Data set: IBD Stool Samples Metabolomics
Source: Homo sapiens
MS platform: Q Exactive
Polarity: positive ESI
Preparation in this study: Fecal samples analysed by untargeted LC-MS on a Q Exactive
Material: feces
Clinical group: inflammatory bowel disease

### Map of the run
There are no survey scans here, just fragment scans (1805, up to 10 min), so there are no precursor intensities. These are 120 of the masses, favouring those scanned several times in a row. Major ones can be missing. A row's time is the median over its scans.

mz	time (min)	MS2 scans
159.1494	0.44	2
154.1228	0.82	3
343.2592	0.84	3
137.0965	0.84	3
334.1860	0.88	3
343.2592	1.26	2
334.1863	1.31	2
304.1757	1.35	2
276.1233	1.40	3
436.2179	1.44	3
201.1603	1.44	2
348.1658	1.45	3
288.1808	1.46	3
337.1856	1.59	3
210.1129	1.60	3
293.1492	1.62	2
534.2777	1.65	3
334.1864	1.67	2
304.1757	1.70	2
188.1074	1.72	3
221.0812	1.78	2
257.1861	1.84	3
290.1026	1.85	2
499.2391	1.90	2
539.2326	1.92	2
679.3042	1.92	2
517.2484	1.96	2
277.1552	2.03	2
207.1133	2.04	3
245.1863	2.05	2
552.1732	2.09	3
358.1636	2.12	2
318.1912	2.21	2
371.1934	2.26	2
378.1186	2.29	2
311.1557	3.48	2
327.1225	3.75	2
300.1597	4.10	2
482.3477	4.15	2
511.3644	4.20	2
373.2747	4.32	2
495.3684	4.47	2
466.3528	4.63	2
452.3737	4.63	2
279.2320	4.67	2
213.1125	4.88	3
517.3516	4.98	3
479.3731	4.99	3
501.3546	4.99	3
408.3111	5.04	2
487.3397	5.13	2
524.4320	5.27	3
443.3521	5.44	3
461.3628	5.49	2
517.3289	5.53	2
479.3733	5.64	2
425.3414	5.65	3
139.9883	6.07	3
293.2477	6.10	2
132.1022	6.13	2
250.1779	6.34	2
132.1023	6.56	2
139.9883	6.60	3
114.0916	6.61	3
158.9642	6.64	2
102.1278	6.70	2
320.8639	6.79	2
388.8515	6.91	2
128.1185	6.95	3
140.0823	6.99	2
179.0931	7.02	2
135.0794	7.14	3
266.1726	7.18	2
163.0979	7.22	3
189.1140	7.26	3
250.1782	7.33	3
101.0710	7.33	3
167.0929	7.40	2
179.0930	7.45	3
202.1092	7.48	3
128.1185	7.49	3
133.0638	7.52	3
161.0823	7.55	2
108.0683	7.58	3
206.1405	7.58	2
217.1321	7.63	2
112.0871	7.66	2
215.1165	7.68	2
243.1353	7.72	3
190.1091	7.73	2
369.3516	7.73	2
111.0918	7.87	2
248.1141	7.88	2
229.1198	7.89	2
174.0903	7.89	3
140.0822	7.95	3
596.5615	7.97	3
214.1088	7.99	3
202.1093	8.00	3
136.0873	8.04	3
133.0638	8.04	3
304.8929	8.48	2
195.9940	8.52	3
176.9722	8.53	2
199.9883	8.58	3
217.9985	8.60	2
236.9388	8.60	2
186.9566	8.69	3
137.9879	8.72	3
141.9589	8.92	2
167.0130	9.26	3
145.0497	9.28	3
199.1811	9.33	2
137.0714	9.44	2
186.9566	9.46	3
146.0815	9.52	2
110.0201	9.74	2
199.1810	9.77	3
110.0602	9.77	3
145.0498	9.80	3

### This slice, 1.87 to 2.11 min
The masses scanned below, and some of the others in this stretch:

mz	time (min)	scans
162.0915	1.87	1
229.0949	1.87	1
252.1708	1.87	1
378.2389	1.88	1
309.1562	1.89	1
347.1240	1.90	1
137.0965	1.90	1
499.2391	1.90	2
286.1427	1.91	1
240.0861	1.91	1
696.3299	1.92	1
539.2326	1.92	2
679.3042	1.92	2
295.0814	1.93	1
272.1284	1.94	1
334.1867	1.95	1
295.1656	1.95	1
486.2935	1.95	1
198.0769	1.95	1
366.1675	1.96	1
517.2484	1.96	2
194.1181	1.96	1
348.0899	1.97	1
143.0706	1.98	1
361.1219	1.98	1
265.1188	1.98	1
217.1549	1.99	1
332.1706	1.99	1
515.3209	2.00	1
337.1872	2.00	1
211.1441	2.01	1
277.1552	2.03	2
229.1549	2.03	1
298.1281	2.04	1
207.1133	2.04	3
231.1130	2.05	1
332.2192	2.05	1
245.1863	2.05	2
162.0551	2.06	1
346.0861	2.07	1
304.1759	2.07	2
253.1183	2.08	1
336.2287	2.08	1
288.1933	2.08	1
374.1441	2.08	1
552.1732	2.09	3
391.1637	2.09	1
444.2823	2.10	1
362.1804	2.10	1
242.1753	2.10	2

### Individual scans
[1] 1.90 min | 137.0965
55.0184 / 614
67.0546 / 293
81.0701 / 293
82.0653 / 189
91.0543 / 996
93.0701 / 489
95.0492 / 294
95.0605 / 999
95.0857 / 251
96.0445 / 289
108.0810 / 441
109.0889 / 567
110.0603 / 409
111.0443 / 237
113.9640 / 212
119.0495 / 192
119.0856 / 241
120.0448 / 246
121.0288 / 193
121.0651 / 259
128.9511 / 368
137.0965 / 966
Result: Tentative composition C9H13O+. Possibly formed in the source.

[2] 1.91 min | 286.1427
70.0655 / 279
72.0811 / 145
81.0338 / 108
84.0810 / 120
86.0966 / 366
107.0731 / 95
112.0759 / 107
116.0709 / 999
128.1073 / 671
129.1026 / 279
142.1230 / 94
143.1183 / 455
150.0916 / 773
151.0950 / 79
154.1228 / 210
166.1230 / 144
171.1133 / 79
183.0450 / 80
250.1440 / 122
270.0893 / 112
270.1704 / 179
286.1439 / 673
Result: Ion formula C17H20NO3+; adduct and structure open. (p = 0.94).
Assigned peaks:
  m/z 286.1439 C17H20NO3+ (precursor)
  m/z 183.0450 C12H7O2+
  m/z 166.1230 C10H16NO+
  m/z 154.1228 C9H16NO+
  m/z 150.0916 C9H12NO+
  m/z 128.1073 C7H14NO+
  m/z 116.0709 C5H10NO2+
  m/z 112.0759 C6H10NO+
  m/z 86.0966 C5H12N+
  m/z 84.0810 C5H10N+
  m/z 81.0338 C5H5O+
  m/z 72.0811 C4H10N+
  m/z 70.0655 C4H8N+

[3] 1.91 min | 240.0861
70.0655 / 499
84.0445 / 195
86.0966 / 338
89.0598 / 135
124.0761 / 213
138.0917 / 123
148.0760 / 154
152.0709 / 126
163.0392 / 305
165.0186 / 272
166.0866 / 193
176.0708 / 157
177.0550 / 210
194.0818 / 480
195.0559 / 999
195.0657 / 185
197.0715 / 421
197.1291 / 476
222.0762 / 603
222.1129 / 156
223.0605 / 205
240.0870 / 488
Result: Ion C11H14NO5+, likely [M+H]+ of C11H13NO5; structure open. This scan alone may not settle the call. (p = 0.72).
Assigned peaks:
  m/z 240.0870 C11H14NO5+ (precursor)
  m/z 223.0605 C11H11O5+
  m/z 222.0762 C11H12NO4+
  m/z 195.0657 C10H11O4+
  m/z 194.0818 C10H12NO3+
  m/z 177.0550 C10H9O3+
  m/z 176.0708 C10H10NO2+
  m/z 166.0866 C9H12NO2+
  m/z 165.0186 C8H5O4+
  m/z 163.0392 C9H7O3+
  m/z 152.0709 C8H10NO2+
  m/z 148.0760 C9H10NO+
  m/z 138.0917 C8H12NO+
  m/z 124.0761 C7H10NO+
  m/z 89.0598 C4H9O2+
  m/z 84.0445 C4H6NO+
  m/z 70.0655 C4H8N+

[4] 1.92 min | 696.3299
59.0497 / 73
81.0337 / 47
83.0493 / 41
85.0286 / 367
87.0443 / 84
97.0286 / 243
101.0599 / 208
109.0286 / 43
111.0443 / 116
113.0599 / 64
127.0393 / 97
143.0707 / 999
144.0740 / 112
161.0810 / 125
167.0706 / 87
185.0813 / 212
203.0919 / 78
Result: Tentative composition C27H54NO19+. (p = 0.67).
Assigned peaks:
  m/z 203.0919 C9H15O5+
  m/z 185.0813 C9H13O4+
  m/z 167.0706 C9H11O3+
  m/z 161.0810 C7H13O4+
  m/z 143.0707 C7H11O3+
  m/z 127.0393 C6H7O3+
  m/z 113.0599 C6H9O2+
  m/z 111.0443 C6H7O2+
  m/z 109.0286 C6H5O2+
  m/z 101.0599 C5H9O2+
  m/z 97.0286 C5H5O2+
  m/z 87.0443 C4H7O2+
  m/z 85.0286 C4H5O2+
  m/z 83.0493 C5H7O+
  m/z 81.0337 C5H5O+
  m/z 59.0497 C3H7O+

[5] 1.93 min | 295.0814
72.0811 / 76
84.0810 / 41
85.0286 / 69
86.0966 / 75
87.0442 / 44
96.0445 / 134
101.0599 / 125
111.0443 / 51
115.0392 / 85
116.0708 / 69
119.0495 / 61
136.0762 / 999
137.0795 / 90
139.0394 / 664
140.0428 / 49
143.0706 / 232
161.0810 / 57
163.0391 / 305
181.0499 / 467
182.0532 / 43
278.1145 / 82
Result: Tentative composition C14H15O7+. (p = 0.53).
Assigned peaks:
  m/z 181.0499 C9H9O4+
  m/z 163.0391 C9H7O3+
  m/z 143.0706 C7H11O3+
  m/z 139.0394 C7H7O3+
  m/z 119.0495 C8H7O+
  m/z 115.0392 C5H7O3+
  m/z 111.0443 C6H7O2+
  m/z 101.0599 C5H9O2+
  m/z 87.0442 C4H7O2+
  m/z 85.0286 C4H5O2+

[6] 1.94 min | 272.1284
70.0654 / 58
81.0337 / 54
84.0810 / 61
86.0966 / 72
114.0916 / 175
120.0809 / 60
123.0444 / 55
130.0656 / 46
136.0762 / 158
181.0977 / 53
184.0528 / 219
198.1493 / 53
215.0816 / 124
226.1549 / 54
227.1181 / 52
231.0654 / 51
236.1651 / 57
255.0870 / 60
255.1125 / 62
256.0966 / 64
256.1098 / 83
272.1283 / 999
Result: Ion formula C16H18NO3+; adduct and structure open. (p = 0.98).
Assigned peaks:
  m/z 272.1283 C16H18NO3+ (precursor)
  m/z 256.1098 C16H16O3+•
  m/z 256.0966 C15H14NO3+
  m/z 184.0528 C12H8O2+•
  m/z 136.0762 C8H10NO+
  m/z 130.0656 C9H8N+
  m/z 123.0444 C7H7O2+
  m/z 120.0809 C8H10N+
  m/z 114.0916 C6H12NO+
  m/z 86.0966 C5H12N+
  m/z 84.0810 C5H10N+
  m/z 81.0337 C5H5O+
  m/z 70.0654 C4H8N+

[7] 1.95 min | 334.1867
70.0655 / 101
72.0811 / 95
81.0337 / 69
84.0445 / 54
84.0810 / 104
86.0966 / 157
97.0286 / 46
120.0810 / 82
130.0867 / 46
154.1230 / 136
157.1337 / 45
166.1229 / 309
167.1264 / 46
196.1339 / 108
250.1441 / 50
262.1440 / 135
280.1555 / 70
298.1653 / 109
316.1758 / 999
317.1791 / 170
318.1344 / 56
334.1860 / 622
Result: Ion C15H28NO7+, likely [M+H]+ of C15H27NO7; structure open. (p = 0.85).
Assigned peaks:
  m/z 334.1860 C15H28NO7+ (precursor)
  m/z 316.1758 C15H26NO6+
  m/z 298.1653 C15H24NO5+
  m/z 280.1555 C15H22NO4+
  m/z 262.1440 C15H20NO3+
  m/z 250.1441 C14H20NO3+
  m/z 196.1339 C11H18NO2+
  m/z 166.1229 C10H16NO+
  m/z 154.1230 C9H16NO+
  m/z 130.0867 C6H12NO2+
  m/z 120.0810 C8H10N+
  m/z 97.0286 C5H5O2+
  m/z 86.0966 C5H12N+
  m/z 84.0810 C5H10N+
  m/z 84.0445 C4H6NO+
  m/z 81.0337 C5H5O+
  m/z 72.0811 C4H10N+
  m/z 70.0655 C4H8N+

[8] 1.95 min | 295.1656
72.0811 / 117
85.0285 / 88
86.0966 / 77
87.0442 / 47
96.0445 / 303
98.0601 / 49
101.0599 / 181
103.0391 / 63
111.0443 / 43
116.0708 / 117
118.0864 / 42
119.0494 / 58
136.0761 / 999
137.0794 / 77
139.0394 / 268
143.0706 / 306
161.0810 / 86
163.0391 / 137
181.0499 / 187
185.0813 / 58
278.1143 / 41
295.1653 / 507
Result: Ion C15H23N2O4+, likely [M+H]+ of C15H22N2O4; structure open. (p = 0.93). Likely class: Carboxylic acids and derivatives.
Ranked candidates for C15H22N2O4 [M+H]+:
  0.11 H-Tyr-Ile-OH, CCC(C)C(NC(=O)C(N)Cc1ccc(O)cc1)C(=O)O
  0.10 H-Tyr-Leu-OH, CC(C)CC(NC(=O)C(N)Cc1ccc(O)cc1)C(=O)O
  0.79 not listed
Assigned peaks:
  m/z 295.1653 C15H23N2O4+ (precursor)
  m/z 185.0813 C9H13O4+
  m/z 181.0499 C9H9O4+
  m/z 163.0391 C9H7O3+
  m/z 161.0810 C7H13O4+
  m/z 143.0706 C7H11O3+
  m/z 139.0394 C7H7O3+
  m/z 136.0761 C8H10NO+
  m/z 119.0494 C8H7O+
  m/z 118.0864 C5H12NO2+
  m/z 116.0708 C5H10NO2+
  m/z 111.0443 C6H7O2+
  m/z 103.0391 C4H7O3+
  m/z 101.0599 C5H9O2+
  m/z 98.0601 C5H8NO+
  m/z 96.0445 C5H6NO+
  m/z 87.0442 C4H7O2+
  m/z 86.0966 C5H12N+
  m/z 85.0285 C4H5O2+
  m/z 72.0811 C4H10N+

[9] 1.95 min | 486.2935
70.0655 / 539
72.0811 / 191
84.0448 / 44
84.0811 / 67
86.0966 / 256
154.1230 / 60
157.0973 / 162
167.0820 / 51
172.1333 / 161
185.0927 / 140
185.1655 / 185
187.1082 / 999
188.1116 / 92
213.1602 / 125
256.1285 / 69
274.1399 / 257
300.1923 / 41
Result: Ion C22H40N5O7+, likely [M+H]+ of C22H39N5O7; structure open. (p = 0.98). Likely class: Polypeptides.
Ranked candidates for C22H39N5O7 [M+H]+:
  0.11 CC(C)CC(NC(=O)C(N)C(C)C)C(=O)NC(CO)C(=O)N1CCCC1C(=O)NC(C)C(=O)O
  0.03 CCC(C)C(NC(=O)C(N)C(C)C)C(=O)NC(CO)C(=O)N1CCCC1C(=O)NC(C)C(=O)O (in silico)
  0.86 not listed
Assigned peaks:
  m/z 300.1923 C14H26N3O4+
  m/z 274.1399 C11H20N3O5+
  m/z 213.1602 C11H21N2O2+
  m/z 187.1082 C8H15N2O3+
  m/z 185.1655 C10H21N2O+
  m/z 185.0927 C8H13N2O3+
  m/z 172.1333 C9H18NO2+
  m/z 167.0820 C8H11N2O2+
  m/z 157.0973 C7H13N2O2+
  m/z 154.1230 C9H16NO+
  m/z 86.0966 C5H12N+
  m/z 84.0811 C5H10N+
  m/z 84.0448 C4H6NO+
  m/z 72.0811 C4H10N+
  m/z 70.0655 C4H8N+

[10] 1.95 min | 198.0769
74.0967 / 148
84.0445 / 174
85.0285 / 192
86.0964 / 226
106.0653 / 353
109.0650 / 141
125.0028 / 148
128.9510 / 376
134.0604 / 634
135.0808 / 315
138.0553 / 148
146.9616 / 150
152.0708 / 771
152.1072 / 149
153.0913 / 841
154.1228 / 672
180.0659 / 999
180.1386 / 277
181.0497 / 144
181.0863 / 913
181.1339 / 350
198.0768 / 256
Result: Tentative composition C9H12NO4+.

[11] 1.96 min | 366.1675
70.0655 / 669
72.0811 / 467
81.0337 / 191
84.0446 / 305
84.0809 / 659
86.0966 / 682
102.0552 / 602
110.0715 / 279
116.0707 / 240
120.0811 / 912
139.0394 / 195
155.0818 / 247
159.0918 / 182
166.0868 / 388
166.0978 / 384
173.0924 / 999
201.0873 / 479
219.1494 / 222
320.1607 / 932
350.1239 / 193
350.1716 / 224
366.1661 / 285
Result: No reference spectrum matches. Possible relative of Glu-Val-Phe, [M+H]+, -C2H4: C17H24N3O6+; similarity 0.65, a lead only. Tentative formulas, best first: C17H24N3O6+, score 0.26. By mass alone: 173.0924 C7H13N2O3+, 166.0978 C8H12N3O+, 166.0868 C9H12NO2+, 159.0918 C10H11N2+, 155.0818 C7H11N2O2+, 139.0394 C7H7O3+, 120.0811 C8H10N+, 116.0707 C5H10NO2+, 110.0715 C5H8N3+, 102.0552 C4H8NO2+, 86.0966 C5H12N+, 84.0809 C5H10N+, 84.0446 C4H6NO+, 81.0337 C5H5O+, 72.0811 C4H10N+, 70.0655 C4H8N+. Possible markers: 159.0918 (tryptophan immonium), 120.0811 (phenylalanine immonium), 110.0715 (histidine immonium).

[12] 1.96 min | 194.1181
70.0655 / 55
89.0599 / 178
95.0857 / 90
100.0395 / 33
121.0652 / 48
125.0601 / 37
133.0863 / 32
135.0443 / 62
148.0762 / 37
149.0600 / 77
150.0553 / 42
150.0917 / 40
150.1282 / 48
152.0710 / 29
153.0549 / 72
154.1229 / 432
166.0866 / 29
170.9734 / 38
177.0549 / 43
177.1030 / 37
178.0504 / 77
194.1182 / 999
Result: Tentative composition C11H16NO2+. (p = 0.76).
Assigned peaks:
  m/z 194.1182 C11H16NO2+ (precursor)
  m/z 166.0866 C9H12NO2+
  m/z 152.0710 C8H10NO2+
  m/z 150.1282 C10H16N+
  m/z 150.0917 C9H12NO+
  m/z 150.0553 C8H8NO2+
  m/z 149.0600 C9H9O2+
  m/z 148.0762 C9H10NO+
  m/z 135.0443 C8H7O2+
  m/z 125.0601 C7H9O2+
  m/z 121.0652 C8H9O+
  m/z 100.0395 C4H6NO2+
  m/z 95.0857 C7H11+
  m/z 70.0655 C4H8N+

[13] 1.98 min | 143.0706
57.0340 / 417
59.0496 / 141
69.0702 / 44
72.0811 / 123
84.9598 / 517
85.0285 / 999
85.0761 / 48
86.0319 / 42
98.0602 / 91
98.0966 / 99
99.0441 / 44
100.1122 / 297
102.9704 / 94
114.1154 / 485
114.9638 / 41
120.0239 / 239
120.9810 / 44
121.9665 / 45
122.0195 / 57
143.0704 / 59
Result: Tentative composition C7H11O3+. The call may need more than this one scan. Some main peaks are unassigned, so the spectrum may be mixed.

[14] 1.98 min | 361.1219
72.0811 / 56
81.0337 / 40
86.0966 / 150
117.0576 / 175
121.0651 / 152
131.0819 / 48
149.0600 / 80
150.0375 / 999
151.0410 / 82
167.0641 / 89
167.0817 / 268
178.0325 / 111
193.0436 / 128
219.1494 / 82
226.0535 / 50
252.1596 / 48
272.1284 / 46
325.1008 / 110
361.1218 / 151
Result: Ion C18H21N2O4S+, likely [M+H]+ of C18H20N2O4S; structure open. (p = 0.93). Likely class: Benzothiazepines.
Assigned peaks:
  m/z 361.1218 C18H21N2O4S+ (precursor)
  m/z 325.1008 C18H17N2O2S+
  m/z 272.1284 C16H18NO3+
  m/z 226.0535 C10H12NO3S+
  m/z 193.0436 C9H9N2OS+
  m/z 178.0325 C9H8NOS+
  m/z 167.0817 C8H11N2O2+
  m/z 167.0641 C8H11N2S+
  m/z 150.0375 C8H8NS+
  m/z 149.0600 C9H9O2+
  m/z 131.0819 C5H11N2O2+
  m/z 121.0651 C8H9O+
  m/z 117.0576 C8H7N+•
  m/z 86.0966 C5H12N+
  m/z 81.0337 C5H5O+
  m/z 72.0811 C4H10N+

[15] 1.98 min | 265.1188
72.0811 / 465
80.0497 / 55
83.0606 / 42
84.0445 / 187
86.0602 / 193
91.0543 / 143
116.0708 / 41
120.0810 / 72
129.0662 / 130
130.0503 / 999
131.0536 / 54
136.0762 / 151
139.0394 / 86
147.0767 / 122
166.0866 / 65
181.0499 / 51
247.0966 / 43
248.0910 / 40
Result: C13H16N2O4, [M+H]+: Phenylacetylglutamine or an isomer (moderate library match). NC(=O)CCC(NC(=O)Cc1ccccc1)C(=O)O.
Assigned peaks:
  m/z 147.0767 C5H11N2O3+
  m/z 136.0762 C8H10NO+
  m/z 130.0503 C5H8NO3+
  m/z 129.0662 C5H9N2O2+
  m/z 91.0543 C7H7+
  m/z 84.0445 C4H6NO+
  m/z 83.0606 C4H7N2+

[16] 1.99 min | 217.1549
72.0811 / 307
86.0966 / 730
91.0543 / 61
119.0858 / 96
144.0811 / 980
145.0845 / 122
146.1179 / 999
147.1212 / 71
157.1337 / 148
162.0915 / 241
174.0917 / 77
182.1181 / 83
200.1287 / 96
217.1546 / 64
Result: Ion C10H21N2O3+, likely [M+H]+ of C10H20N2O3; structure open. (p = 0.96). Likely class: Carboxylic acids and derivatives.
Ranked candidates for C10H20N2O3 [M+H]+:
  0.07 COC(=O)C(CC(C)C)NC(=O)C(C)N (in silico)
  0.03 CCC(C)C(NC(=O)C(C)N)C(=O)OC (in silico)
  0.90 not listed
Assigned peaks:
  m/z 217.1546 C10H21N2O3+ (precursor)
  m/z 200.1287 C10H18NO3+
  m/z 182.1181 C10H16NO2+
  m/z 157.1337 C8H17N2O+
  m/z 146.1179 C7H16NO2+
  m/z 119.0858 C9H11+
  m/z 91.0543 C7H7+
  m/z 86.0966 C5H12N+
  m/z 72.0811 C4H10N+

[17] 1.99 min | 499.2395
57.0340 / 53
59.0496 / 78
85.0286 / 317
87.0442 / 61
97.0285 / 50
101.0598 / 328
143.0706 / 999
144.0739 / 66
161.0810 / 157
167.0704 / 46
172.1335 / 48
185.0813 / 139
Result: Ion formula C21H39O13+; adduct and structure open. (p = 0.94).
Assigned peaks:
  m/z 185.0813 C9H13O4+
  m/z 167.0704 C9H11O3+
  m/z 161.0810 C7H13O4+
  m/z 143.0706 C7H11O3+
  m/z 101.0598 C5H9O2+
  m/z 97.0285 C5H5O2+
  m/z 87.0442 C4H7O2+
  m/z 85.0286 C4H5O2+
  m/z 59.0496 C3H7O+
  m/z 57.0340 C3H5O+

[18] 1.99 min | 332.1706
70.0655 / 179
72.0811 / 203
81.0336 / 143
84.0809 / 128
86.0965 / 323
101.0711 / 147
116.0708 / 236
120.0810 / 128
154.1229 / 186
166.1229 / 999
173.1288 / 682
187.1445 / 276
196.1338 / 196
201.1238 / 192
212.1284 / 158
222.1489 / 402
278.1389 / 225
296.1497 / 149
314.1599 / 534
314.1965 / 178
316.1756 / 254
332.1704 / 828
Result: Tentative composition C15H26NO7+. (p = 0.79).
Assigned peaks:
  m/z 332.1704 C15H26NO7+ (precursor)
  m/z 314.1599 C15H24NO6+
  m/z 296.1497 C15H22NO5+
  m/z 278.1389 C15H20NO4+
  m/z 222.1489 C13H20NO2+
  m/z 212.1284 C11H18NO3+
  m/z 196.1338 C11H18NO2+
  m/z 166.1229 C10H16NO+
  m/z 154.1229 C9H16NO+
  m/z 120.0810 C8H10N+
  m/z 116.0708 C5H10NO2+
  m/z 86.0965 C5H12N+
  m/z 84.0809 C5H10N+
  m/z 81.0336 C5H5O+
  m/z 72.0811 C4H10N+
  m/z 70.0655 C4H8N+

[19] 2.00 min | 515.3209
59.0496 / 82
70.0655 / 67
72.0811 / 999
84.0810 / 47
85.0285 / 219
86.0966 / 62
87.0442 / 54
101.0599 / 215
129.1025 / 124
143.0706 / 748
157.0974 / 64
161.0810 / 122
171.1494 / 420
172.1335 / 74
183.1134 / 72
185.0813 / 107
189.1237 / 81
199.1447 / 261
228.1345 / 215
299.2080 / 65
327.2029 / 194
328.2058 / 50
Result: Ion C23H43N6O7+, likely [M+H]+ of C23H42N6O7; structure open. (p = 0.77).
Ranked candidates for C23H42N6O7 [M+H]+:
  0.13 CC(NC(=O)C(NC(=O)C(C)NC(=O)CNC(=O)C(NC(=O)C(N)C(C)C)C(C)C)C(C)C)C(=O)O (in silico)
  0.87 not listed
Assigned peaks:
  m/z 327.2029 C15H27N4O4+
  m/z 299.2080 C14H27N4O3+
  m/z 228.1345 C10H18N3O3+
  m/z 199.1447 C10H19N2O2+
  m/z 189.1237 C8H17N2O3+
  m/z 185.0813 C9H13O4+
  m/z 183.1134 C9H15N2O2+
  m/z 172.1335 C9H18NO2+
  m/z 171.1494 C9H19N2O+
  m/z 161.0810 C7H13O4+
  m/z 157.0974 C7H13N2O2+
  m/z 143.0706 C7H11O3+
  m/z 129.1025 C6H13N2O+
  m/z 101.0599 C5H9O2+
  m/z 87.0442 C4H7O2+
  m/z 86.0966 C5H12N+
  m/z 85.0285 C4H5O2+
  m/z 84.0810 C5H10N+
  m/z 72.0811 C4H10N+
  m/z 70.0655 C4H8N+
  m/z 59.0496 C3H7O+

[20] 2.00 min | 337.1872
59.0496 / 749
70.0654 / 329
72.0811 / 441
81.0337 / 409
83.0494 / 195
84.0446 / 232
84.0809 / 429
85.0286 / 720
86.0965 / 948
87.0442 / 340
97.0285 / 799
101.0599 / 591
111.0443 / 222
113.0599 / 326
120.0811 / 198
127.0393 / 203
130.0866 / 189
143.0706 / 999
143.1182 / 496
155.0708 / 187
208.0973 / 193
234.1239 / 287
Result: Tentative composition C16H25N4O4+. This ion alone may not settle the call. (p = 0.76).
Assigned peaks:
  m/z 234.1239 C12H16N3O2+
  m/z 208.0973 C11H14NO3+
  m/z 155.0708 C8H11O3+
  m/z 143.1182 C7H15N2O+
  m/z 143.0706 C7H11O3+
  m/z 130.0866 C6H12NO2+
  m/z 127.0393 C6H7O3+
  m/z 120.0811 C8H10N+
  m/z 113.0599 C6H9O2+
  m/z 111.0443 C6H7O2+
  m/z 101.0599 C5H9O2+
  m/z 97.0285 C5H5O2+
  m/z 87.0442 C4H7O2+
  m/z 86.0965 C5H12N+
  m/z 85.0286 C4H5O2+
  m/z 84.0809 C5H10N+
  m/z 84.0446 C4H6NO+
  m/z 83.0494 C5H7O+
  m/z 81.0337 C5H5O+
  m/z 72.0811 C4H10N+
  m/z 70.0654 C4H8N+
  m/z 59.0496 C3H7O+

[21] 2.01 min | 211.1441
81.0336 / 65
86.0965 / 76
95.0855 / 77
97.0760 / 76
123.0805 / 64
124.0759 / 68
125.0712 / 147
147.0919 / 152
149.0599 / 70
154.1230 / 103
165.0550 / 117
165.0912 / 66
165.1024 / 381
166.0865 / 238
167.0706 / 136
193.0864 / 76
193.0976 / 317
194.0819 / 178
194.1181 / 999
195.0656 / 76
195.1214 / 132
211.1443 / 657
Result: Ion formula C11H19N2O2+; adduct and structure open. (p = 0.95).
Assigned peaks:
  m/z 211.1443 C11H19N2O2+ (precursor)
  m/z 194.1181 C11H16NO2+
  m/z 166.0865 C9H12NO2+
  m/z 165.1024 C9H13N2O+
  m/z 165.0912 C10H13O2+
  m/z 154.1230 C9H16NO+
  m/z 147.0919 C9H11N2+
  m/z 125.0712 C6H9N2O+
  m/z 124.0759 C7H10NO+
  m/z 123.0805 C8H11O+
  m/z 97.0760 C5H9N2+
  m/z 95.0855 C7H11+
  m/z 86.0965 C5H12N+
  m/z 81.0336 C5H5O+

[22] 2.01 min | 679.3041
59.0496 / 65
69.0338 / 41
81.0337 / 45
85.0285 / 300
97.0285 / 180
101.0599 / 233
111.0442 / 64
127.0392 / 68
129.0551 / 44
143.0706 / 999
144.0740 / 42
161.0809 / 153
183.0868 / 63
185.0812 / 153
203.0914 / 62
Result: Tentative composition C27H51O19+. This ion alone may not settle the call. (p = 0.59).
Assigned peaks:
  m/z 203.0914 C9H15O5+
  m/z 185.0812 C9H13O4+
  m/z 183.0868 C6H15O6+
  m/z 161.0809 C7H13O4+
  m/z 143.0706 C7H11O3+
  m/z 129.0551 C6H9O3+
  m/z 127.0392 C6H7O3+
  m/z 111.0442 C6H7O2+
  m/z 101.0599 C5H9O2+
  m/z 97.0285 C5H5O2+
  m/z 85.0285 C4H5O2+
  m/z 81.0337 C5H5O+
  m/z 69.0338 C4H5O+
  m/z 59.0496 C3H7O+

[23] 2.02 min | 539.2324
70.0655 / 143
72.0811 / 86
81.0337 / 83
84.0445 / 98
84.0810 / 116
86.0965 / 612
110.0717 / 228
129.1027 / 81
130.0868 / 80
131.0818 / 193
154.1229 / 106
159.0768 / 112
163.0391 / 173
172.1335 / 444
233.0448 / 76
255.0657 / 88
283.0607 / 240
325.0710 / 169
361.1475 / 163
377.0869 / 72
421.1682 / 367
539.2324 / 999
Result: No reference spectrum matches. Tentative formulas, best first: C28H35N4O5S+, score 0.26. By mass alone: 172.1335 C9H18NO2+, 159.0768 C6H11N2O3+, 154.1229 C9H16NO+, 131.0818 C5H11N2O2+, 130.0868 C6H12NO2+, 129.1027 C6H13N2O+, 110.0717 C5H8N3+, 86.0965 C5H12N+, 84.0810 C5H10N+, 84.0445 C4H6NO+, 81.0337 C5H5O+, 72.0811 C4H10N+, 70.0655 C4H8N+. Possible markers: 110.0717 (histidine immonium), 86.0965 (leucine or isoleucine immonium), 84.0810 (lysine or pipecolate immonium).

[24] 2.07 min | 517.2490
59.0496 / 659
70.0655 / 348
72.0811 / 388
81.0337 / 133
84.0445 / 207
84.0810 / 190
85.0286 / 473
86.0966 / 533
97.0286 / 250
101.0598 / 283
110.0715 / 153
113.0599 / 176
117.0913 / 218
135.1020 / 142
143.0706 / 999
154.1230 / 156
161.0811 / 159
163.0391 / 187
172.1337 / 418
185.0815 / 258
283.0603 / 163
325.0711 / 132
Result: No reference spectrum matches. Tentative formulas, best first: C26H37N4O5S+, score 0.08. By mass alone: 172.1337 C9H18NO2+, 161.0811 C7H13O4+, 154.1230 C9H16NO+, 143.0706 C7H11O3+, 135.1020 C6H15O3+, 117.0913 C6H13O2+, 113.0599 C6H9O2+, 110.0715 C5H8N3+, 101.0598 C5H9O2+, 97.0286 C5H5O2+, 86.0966 C5H12N+, 85.0286 C4H5O2+, 84.0810 C5H10N+, 84.0445 C4H6NO+, 81.0337 C5H5O+, 72.0811 C4H10N+, 70.0655 C4H8N+, 59.0496 C3H7O+. Possible markers: 110.0715 (histidine immonium), 86.0966 (leucine or isoleucine immonium), 84.0810 (lysine or pipecolate immonium).

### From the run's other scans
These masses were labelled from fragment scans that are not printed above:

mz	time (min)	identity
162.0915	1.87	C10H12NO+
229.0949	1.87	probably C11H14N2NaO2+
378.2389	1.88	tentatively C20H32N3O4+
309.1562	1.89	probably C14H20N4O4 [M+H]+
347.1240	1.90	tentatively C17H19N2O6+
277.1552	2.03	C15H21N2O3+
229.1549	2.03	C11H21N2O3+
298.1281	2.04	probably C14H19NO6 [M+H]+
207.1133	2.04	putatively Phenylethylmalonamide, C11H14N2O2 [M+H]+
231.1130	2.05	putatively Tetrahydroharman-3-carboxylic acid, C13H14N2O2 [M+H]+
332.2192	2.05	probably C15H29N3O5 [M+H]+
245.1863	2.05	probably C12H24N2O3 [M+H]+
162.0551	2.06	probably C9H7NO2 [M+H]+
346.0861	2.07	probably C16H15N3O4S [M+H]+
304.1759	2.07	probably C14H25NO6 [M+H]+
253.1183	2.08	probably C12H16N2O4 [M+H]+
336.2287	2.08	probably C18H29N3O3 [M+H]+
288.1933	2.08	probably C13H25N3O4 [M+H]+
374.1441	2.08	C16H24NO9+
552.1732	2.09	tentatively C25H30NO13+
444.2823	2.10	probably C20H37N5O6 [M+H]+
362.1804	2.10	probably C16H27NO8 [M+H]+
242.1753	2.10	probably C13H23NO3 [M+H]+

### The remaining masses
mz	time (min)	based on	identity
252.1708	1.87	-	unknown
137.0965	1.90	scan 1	tentatively C9H13O+
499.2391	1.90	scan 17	C21H39O13+
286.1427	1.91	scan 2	C17H20NO3+
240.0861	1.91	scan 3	probably C11H13NO5 [M+H]+
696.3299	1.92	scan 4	tentatively C27H54NO19+
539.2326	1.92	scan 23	unknown
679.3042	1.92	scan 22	tentatively C27H51O19+
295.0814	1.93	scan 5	tentatively C14H15O7+
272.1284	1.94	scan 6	C16H18NO3+
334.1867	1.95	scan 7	probably C15H27NO7 [M+H]+
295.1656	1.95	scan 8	probably C15H22N2O4 [M+H]+
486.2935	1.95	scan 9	probably C22H39N5O7 [M+H]+
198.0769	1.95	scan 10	tentatively C9H12NO4+
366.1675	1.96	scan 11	unknown
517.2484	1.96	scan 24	unknown
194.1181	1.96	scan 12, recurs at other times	tentatively C11H16NO2+ (perhaps background, or a peak's tail)
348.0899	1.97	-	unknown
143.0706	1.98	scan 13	tentatively C7H11O3+ (the spectrum may be mixed)
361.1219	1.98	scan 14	probably C18H20N2O4S [M+H]+
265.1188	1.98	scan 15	tentatively Phenylacetylglutamine or an isomer, C13H16N2O4 [M+H]+
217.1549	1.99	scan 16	probably C10H20N2O3 [M+H]+
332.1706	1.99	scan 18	tentatively C15H26NO7+
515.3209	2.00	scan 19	probably C23H42N6O7 [M+H]+
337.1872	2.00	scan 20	tentatively C16H25N4O4+
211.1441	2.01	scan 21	C11H19N2O2+
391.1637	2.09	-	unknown